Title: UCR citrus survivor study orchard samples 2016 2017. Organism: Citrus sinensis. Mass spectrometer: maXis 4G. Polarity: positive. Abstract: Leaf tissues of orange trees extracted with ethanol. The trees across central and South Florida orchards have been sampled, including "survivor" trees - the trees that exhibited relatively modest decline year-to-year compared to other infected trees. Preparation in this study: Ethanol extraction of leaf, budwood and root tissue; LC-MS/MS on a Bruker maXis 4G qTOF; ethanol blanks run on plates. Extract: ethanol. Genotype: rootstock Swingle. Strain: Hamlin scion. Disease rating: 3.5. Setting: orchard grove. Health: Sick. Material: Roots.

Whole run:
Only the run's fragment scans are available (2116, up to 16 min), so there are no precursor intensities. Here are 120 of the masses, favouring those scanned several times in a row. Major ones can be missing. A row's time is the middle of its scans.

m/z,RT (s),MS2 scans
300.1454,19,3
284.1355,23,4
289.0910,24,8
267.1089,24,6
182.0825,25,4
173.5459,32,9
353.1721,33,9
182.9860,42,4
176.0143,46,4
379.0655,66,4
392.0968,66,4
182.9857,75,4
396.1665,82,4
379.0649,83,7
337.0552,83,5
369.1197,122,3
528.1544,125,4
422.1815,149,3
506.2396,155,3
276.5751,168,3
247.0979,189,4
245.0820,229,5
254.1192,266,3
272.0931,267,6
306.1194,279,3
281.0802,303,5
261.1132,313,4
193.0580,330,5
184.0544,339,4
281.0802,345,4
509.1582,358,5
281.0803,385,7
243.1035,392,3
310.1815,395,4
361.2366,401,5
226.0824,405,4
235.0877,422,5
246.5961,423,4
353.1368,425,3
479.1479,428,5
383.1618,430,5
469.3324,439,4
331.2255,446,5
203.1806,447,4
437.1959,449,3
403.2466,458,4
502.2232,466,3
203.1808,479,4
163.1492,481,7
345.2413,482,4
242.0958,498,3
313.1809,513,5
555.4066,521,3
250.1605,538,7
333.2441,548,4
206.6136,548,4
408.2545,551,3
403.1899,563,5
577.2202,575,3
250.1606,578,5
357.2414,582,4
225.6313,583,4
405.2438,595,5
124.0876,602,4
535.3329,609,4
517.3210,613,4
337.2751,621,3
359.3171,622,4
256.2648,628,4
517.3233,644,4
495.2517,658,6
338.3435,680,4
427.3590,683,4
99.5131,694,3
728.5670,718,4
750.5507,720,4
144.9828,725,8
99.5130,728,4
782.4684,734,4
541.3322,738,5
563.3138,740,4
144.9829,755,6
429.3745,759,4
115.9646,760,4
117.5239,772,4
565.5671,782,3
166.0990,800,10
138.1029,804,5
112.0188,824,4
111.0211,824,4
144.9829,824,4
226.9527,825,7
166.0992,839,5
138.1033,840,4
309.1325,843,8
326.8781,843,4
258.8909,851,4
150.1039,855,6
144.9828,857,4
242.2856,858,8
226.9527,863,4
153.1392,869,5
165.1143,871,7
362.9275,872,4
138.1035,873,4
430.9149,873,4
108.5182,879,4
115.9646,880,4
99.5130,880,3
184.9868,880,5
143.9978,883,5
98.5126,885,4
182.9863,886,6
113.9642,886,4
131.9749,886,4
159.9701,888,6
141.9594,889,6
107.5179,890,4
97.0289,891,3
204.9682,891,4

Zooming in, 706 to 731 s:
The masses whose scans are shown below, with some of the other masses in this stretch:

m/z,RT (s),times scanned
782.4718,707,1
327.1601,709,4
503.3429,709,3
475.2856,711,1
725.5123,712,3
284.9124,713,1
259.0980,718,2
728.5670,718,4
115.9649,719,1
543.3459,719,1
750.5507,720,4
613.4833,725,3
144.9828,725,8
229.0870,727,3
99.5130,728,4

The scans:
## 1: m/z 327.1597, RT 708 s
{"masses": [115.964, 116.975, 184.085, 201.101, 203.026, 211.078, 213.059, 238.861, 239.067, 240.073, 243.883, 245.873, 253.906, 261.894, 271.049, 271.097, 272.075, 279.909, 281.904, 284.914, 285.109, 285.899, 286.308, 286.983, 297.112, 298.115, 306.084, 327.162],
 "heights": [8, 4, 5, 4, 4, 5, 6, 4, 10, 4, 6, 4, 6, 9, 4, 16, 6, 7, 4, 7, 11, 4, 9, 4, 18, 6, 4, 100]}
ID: Tentative composition C20H23O4+.

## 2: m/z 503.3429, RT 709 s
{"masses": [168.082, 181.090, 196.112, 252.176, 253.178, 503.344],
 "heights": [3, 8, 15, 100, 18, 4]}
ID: Tentative composition C36H43N2+. Confidence 0.85.
Annotated peaks: 503.344 = C36H43N2+ (precursor); 252.176 = C18H22N+; 196.112 = C14H14N+

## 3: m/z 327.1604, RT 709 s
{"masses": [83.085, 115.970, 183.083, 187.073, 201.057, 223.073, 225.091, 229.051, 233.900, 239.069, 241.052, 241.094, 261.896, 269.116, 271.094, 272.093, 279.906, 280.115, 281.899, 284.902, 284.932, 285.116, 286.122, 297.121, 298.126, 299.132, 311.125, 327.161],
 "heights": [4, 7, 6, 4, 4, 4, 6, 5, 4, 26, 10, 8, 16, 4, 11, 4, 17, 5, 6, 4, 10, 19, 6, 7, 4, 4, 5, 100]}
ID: Composition C20H23O4+; not identified further. A better scan would help confirm this.

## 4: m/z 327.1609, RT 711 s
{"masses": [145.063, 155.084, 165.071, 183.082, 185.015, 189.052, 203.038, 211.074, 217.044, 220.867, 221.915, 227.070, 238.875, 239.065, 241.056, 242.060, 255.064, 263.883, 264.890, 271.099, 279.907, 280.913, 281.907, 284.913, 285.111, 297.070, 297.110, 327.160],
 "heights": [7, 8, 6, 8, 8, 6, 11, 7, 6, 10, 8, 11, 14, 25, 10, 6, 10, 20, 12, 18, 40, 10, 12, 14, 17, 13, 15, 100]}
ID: Composition C20H23O4+; not identified further. A better scan would help confirm this. Some main peaks are unassigned, so the spectrum may be mixed.

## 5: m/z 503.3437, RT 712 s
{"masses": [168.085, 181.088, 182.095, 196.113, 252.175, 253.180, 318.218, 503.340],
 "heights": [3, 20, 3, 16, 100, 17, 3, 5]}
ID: Tentative composition C36H43N2+. Confidence 0.85.
Annotated peaks: 503.340 = C36H43N2+ (precursor); 252.175 = C18H22N+; 196.113 = C14H14N+

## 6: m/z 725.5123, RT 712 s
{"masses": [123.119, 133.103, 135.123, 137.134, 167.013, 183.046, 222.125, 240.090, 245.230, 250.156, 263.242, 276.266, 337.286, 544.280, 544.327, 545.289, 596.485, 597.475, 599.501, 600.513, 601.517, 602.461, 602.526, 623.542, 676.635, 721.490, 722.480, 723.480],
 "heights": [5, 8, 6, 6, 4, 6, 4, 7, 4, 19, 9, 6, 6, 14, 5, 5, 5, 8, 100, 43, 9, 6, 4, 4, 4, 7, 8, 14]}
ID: Ion C41H74O8P+, likely [M+H]+ of C41H73O8P; structure open. Confidence 0.89. Class: Glycerophospholipids.
Annotated peaks: 337.286 = C18H42O3P+; 245.230 = C18H29+; 183.046 = C12H7O2+; 137.134 = C10H17+; 133.103 = C10H13+; 123.119 = C9H15+
Candidates for C41H73O8P [M+H]+, with the chance of each: 0.14 CCCCCC=CCC=CCCCCCCCC(=O)OCC(COP(=O)(O)OCC)OC(=O)CCCCCCCC=CCC=CCCCCC; 0.10 CCC=CCC=CCC=CCCCCCCCCCC(=O)OC(COC(=O)CCCCCCCC=CCCCCCC)COP(=O)(O)OCC; 0.06 CCCCC=CCCCCCCCC(=O)OCC(COP(=O)(O)OCC)OC(=O)CCCCCCCCC=CCC=CCC=CCCCCC; 0.06 CCCC=CCC=CCCCCCCCC(=O)OCC(COP(=O)(O)OCC)OC(=O)CCCCCCCCCC=CCC=CCCCCC; 0.05 CCCCC=CCC=CCCCCCCCC(=O)OCC(COP(=O)(O)OCC)OC(=O)CCCCCCCC=CCC=CCCCCCC; 0.59 not listed

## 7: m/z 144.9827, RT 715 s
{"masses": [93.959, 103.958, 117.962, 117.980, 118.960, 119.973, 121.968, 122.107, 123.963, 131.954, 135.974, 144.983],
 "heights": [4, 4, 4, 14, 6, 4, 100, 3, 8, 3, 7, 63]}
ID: Likely inorganic or metal-containing ion. Confidence 0.80.

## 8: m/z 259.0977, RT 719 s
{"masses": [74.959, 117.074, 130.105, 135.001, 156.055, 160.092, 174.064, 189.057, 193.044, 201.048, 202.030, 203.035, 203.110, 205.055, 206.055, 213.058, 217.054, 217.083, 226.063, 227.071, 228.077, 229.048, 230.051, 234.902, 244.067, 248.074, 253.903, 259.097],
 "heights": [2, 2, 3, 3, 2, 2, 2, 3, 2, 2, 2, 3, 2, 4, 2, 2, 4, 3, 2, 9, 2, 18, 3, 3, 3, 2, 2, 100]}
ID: Tentative composition C15H15O4+.

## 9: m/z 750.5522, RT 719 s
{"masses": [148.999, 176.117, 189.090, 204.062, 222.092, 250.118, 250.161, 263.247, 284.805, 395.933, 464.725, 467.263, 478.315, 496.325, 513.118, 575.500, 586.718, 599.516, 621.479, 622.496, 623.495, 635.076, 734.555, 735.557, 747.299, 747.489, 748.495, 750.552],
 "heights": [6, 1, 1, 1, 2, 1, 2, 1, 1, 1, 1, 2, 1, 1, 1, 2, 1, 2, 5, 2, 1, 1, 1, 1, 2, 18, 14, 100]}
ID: Composition C41H77NNaO9+; not identified further. This ion alone may not settle the call.

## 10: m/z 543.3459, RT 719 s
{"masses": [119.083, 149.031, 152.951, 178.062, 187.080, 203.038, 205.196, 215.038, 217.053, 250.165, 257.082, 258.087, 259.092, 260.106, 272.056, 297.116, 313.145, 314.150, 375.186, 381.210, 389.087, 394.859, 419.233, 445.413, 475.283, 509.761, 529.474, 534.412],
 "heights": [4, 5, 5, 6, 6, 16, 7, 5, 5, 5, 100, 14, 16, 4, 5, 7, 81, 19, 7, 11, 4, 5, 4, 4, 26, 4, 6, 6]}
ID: Precursor loses C5H8 to 475.283. Candidate ion formulas, none certain: C28H51N2O6S+, score 0.38. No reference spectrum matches.

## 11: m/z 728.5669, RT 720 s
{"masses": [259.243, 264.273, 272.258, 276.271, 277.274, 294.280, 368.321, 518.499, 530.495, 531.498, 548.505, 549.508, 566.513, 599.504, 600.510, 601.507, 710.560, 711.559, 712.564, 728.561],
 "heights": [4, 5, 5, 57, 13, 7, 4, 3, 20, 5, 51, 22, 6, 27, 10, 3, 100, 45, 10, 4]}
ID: [M+H]+ of HexCer 35:2;O3, C41H77NO9. Confidence 0.96.
Annotated peaks: 710.560 = C41H76NO8+ loss of H2O; 599.504 = C39H67O4+; 566.513 = C35H68NO4+; 548.505 = C35H66NO3+; 530.495 = C35H64NO2+; 294.280 = C19H36NO+; 276.271 = C19H34N+; 272.258 = C16H34NO2+; 259.243 = C19H31+

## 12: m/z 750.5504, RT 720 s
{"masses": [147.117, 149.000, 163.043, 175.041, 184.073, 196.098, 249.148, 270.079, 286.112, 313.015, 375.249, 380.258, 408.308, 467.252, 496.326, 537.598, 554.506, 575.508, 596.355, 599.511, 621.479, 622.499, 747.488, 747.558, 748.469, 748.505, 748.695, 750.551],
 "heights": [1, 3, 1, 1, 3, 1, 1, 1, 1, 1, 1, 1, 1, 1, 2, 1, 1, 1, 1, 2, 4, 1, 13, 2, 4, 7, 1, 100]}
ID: Elutes with scan 11, and the two masses fit one molecule, C41H77NO9, as [M+H]+ there and [M+Na]+ here. That would make the ion C41H77NNaO9+.

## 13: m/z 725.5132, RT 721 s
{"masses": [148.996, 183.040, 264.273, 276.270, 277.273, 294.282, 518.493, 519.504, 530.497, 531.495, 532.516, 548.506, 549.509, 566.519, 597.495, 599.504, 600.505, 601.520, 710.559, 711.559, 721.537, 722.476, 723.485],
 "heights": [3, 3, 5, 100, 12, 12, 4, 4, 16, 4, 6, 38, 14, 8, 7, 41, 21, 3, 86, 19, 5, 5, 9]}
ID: Tentative composition C41H74O8P+. Some main peaks are unassigned, so the spectrum may be mixed.

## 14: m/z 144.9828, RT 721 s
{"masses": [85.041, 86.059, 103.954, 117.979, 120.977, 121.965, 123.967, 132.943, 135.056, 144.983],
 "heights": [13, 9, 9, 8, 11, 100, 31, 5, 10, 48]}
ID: Tentative composition C5H2N2NaS+. Some main peaks are unassigned, so the spectrum may be mixed.

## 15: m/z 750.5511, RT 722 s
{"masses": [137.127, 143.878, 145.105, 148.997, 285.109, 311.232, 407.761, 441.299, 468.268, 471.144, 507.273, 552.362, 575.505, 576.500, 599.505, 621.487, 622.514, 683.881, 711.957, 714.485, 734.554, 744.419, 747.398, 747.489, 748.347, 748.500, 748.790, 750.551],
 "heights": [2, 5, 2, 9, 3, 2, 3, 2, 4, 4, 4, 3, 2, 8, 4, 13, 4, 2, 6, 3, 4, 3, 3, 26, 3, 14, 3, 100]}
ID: Comes out with scan 11, and together they fit one molecule, C41H77NO9, as [M+H]+ there and [M+Na]+ here. So this ion is probably C41H77NNaO9+.

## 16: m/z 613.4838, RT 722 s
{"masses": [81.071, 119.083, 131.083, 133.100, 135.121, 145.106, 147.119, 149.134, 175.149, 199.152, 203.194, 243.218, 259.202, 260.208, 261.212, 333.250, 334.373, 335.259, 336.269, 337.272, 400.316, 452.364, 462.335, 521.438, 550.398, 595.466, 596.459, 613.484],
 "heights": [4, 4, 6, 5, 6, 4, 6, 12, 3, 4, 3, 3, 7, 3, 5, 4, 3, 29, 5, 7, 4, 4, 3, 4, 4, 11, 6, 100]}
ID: Composition C39H65O5+; not identified further. A better scan would help confirm this.

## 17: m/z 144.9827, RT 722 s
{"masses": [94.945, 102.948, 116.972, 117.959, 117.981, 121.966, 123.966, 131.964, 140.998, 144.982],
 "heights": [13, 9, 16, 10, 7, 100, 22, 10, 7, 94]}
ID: Likely inorganic or metal-containing ion. Confidence 0.80.

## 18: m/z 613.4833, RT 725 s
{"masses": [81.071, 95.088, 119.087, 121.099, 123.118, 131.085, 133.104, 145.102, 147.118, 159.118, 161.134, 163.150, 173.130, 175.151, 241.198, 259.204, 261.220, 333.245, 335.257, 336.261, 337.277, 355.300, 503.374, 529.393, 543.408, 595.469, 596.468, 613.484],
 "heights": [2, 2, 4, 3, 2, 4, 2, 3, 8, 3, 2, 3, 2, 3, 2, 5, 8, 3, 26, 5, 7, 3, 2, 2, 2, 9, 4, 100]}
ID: Ion C39H65O5+, likely [M+H]+ of C39H64O5; structure open. Confidence 0.93. Class: Glycerolipids.
Annotated peaks: 613.484 = C39H65O5+ (precursor); 543.408 = C34H55O5+ loss of C5H10; 529.393 = C33H53O5+ loss of C6H12; 503.374 = C31H51O5+; 355.300 = C25H39O+; 337.277 = C21H37O3+; 335.257 = C21H35O3+; 333.245 = C21H33O3+; 241.198 = C18H25+; 161.134 = C12H17+; 159.118 = C12H15+; 147.118 = C11H15+; 145.102 = C11H13+; 131.085 = C10H11+; 123.118 = C9H15+; 119.087 = C9H11+; 81.071 = C6H9+

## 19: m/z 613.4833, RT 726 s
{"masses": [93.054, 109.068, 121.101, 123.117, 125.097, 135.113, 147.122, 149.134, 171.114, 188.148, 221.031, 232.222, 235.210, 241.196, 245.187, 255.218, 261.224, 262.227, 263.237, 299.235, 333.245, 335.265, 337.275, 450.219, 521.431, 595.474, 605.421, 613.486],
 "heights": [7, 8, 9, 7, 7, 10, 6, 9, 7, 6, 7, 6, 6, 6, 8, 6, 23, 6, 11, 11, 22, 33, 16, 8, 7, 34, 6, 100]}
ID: Tentative composition C39H65O5+.

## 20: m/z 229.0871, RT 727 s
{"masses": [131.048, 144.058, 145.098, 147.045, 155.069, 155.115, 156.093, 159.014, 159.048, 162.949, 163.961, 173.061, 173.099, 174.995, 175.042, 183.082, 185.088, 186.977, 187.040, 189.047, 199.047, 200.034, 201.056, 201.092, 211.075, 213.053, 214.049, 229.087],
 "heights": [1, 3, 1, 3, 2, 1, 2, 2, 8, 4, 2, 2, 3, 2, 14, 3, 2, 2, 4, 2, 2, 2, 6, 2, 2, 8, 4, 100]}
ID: Ion C14H13O3+, likely [M+H]+ of C14H12O3; structure open.

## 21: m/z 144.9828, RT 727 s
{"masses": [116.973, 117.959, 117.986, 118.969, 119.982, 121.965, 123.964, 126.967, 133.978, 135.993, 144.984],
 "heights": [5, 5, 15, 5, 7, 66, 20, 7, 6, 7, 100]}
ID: Likely inorganic or metal-containing ion. Confidence 0.80.

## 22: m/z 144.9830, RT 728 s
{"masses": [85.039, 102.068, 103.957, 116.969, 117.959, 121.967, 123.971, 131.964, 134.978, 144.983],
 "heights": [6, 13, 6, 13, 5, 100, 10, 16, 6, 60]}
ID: Tentative composition C5H2N2NaS+. A better scan would help confirm this. Some main peaks are unassigned, so the spectrum may be mixed.

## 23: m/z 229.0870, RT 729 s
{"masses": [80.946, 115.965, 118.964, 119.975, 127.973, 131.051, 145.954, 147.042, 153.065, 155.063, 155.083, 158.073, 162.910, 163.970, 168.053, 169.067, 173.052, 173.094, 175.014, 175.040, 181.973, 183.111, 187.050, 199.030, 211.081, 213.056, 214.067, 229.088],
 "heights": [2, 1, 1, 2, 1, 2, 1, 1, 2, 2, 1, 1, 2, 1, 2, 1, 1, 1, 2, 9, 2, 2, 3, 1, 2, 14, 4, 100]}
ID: Composition C14H13O3+; not identified further. Confidence 0.93. Class: Coumarins and derivatives.
Annotated peaks: 229.088 = C14H13O3+ (precursor); 213.056 = C13H9O3+ loss of CH4; 175.040 = C10H7O3+ loss of C4H6; 169.067 = C12H9O+ loss of C2H4O2; 131.051 = C9H7O+ loss of C5H6O2
Candidates, with the chance of each: 0.25 Marmesin, CC(C)(O)C1Cc2cc3ccc(=O)oc3cc2O1 as [M+H-H2O]+; 0.19 Seselin, CC1(C)C=Cc2c(ccc3ccc(=O)oc23)O1 as [M+H]+; 0.09 Xanthyletin, CC1(C)C=Cc2cc3ccc(=O)oc3cc2O1 as [M+H]+; 0.47 not listed

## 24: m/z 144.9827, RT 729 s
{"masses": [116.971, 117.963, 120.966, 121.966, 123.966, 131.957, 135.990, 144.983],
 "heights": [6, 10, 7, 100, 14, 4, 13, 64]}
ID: Tentative composition C2H7ClO3P+. A better scan would help confirm this. Some main peaks are unassigned, so the spectrum may be mixed.

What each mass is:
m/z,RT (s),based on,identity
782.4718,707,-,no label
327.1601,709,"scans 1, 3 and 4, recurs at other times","tentatively C20H23O4+ (perhaps background, or a peak's tail)"
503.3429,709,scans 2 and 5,tentatively C36H43N2+
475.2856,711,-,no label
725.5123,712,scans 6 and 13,probably C41H73O8P [M+H]+
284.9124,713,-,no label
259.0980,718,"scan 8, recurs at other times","tentatively C15H15O4+ (perhaps background, or a peak's tail)"
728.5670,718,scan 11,"HexCer 35:2;O3, C41H77NO9 [M+H]+"
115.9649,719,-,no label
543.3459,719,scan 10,no label
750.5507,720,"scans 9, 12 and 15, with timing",probably [M+Na]+ of the molecule that gives 728.5670 (HexCer 35:2;O3)
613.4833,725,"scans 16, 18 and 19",probably C39H64O5 [M+H]+
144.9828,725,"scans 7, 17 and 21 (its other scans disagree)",probably an inorganic or metal-containing ion
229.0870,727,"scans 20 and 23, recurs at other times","probably C14H12O3 [M+H]+ (perhaps background, or a peak's tail)"
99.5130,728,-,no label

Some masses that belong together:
- At 718 s, 2 masses probably come from one molecule, HexCer 35:2;O3 (C41H77NO9): 728.5670 [M+H]+ and 750.5507 [M+Na]+.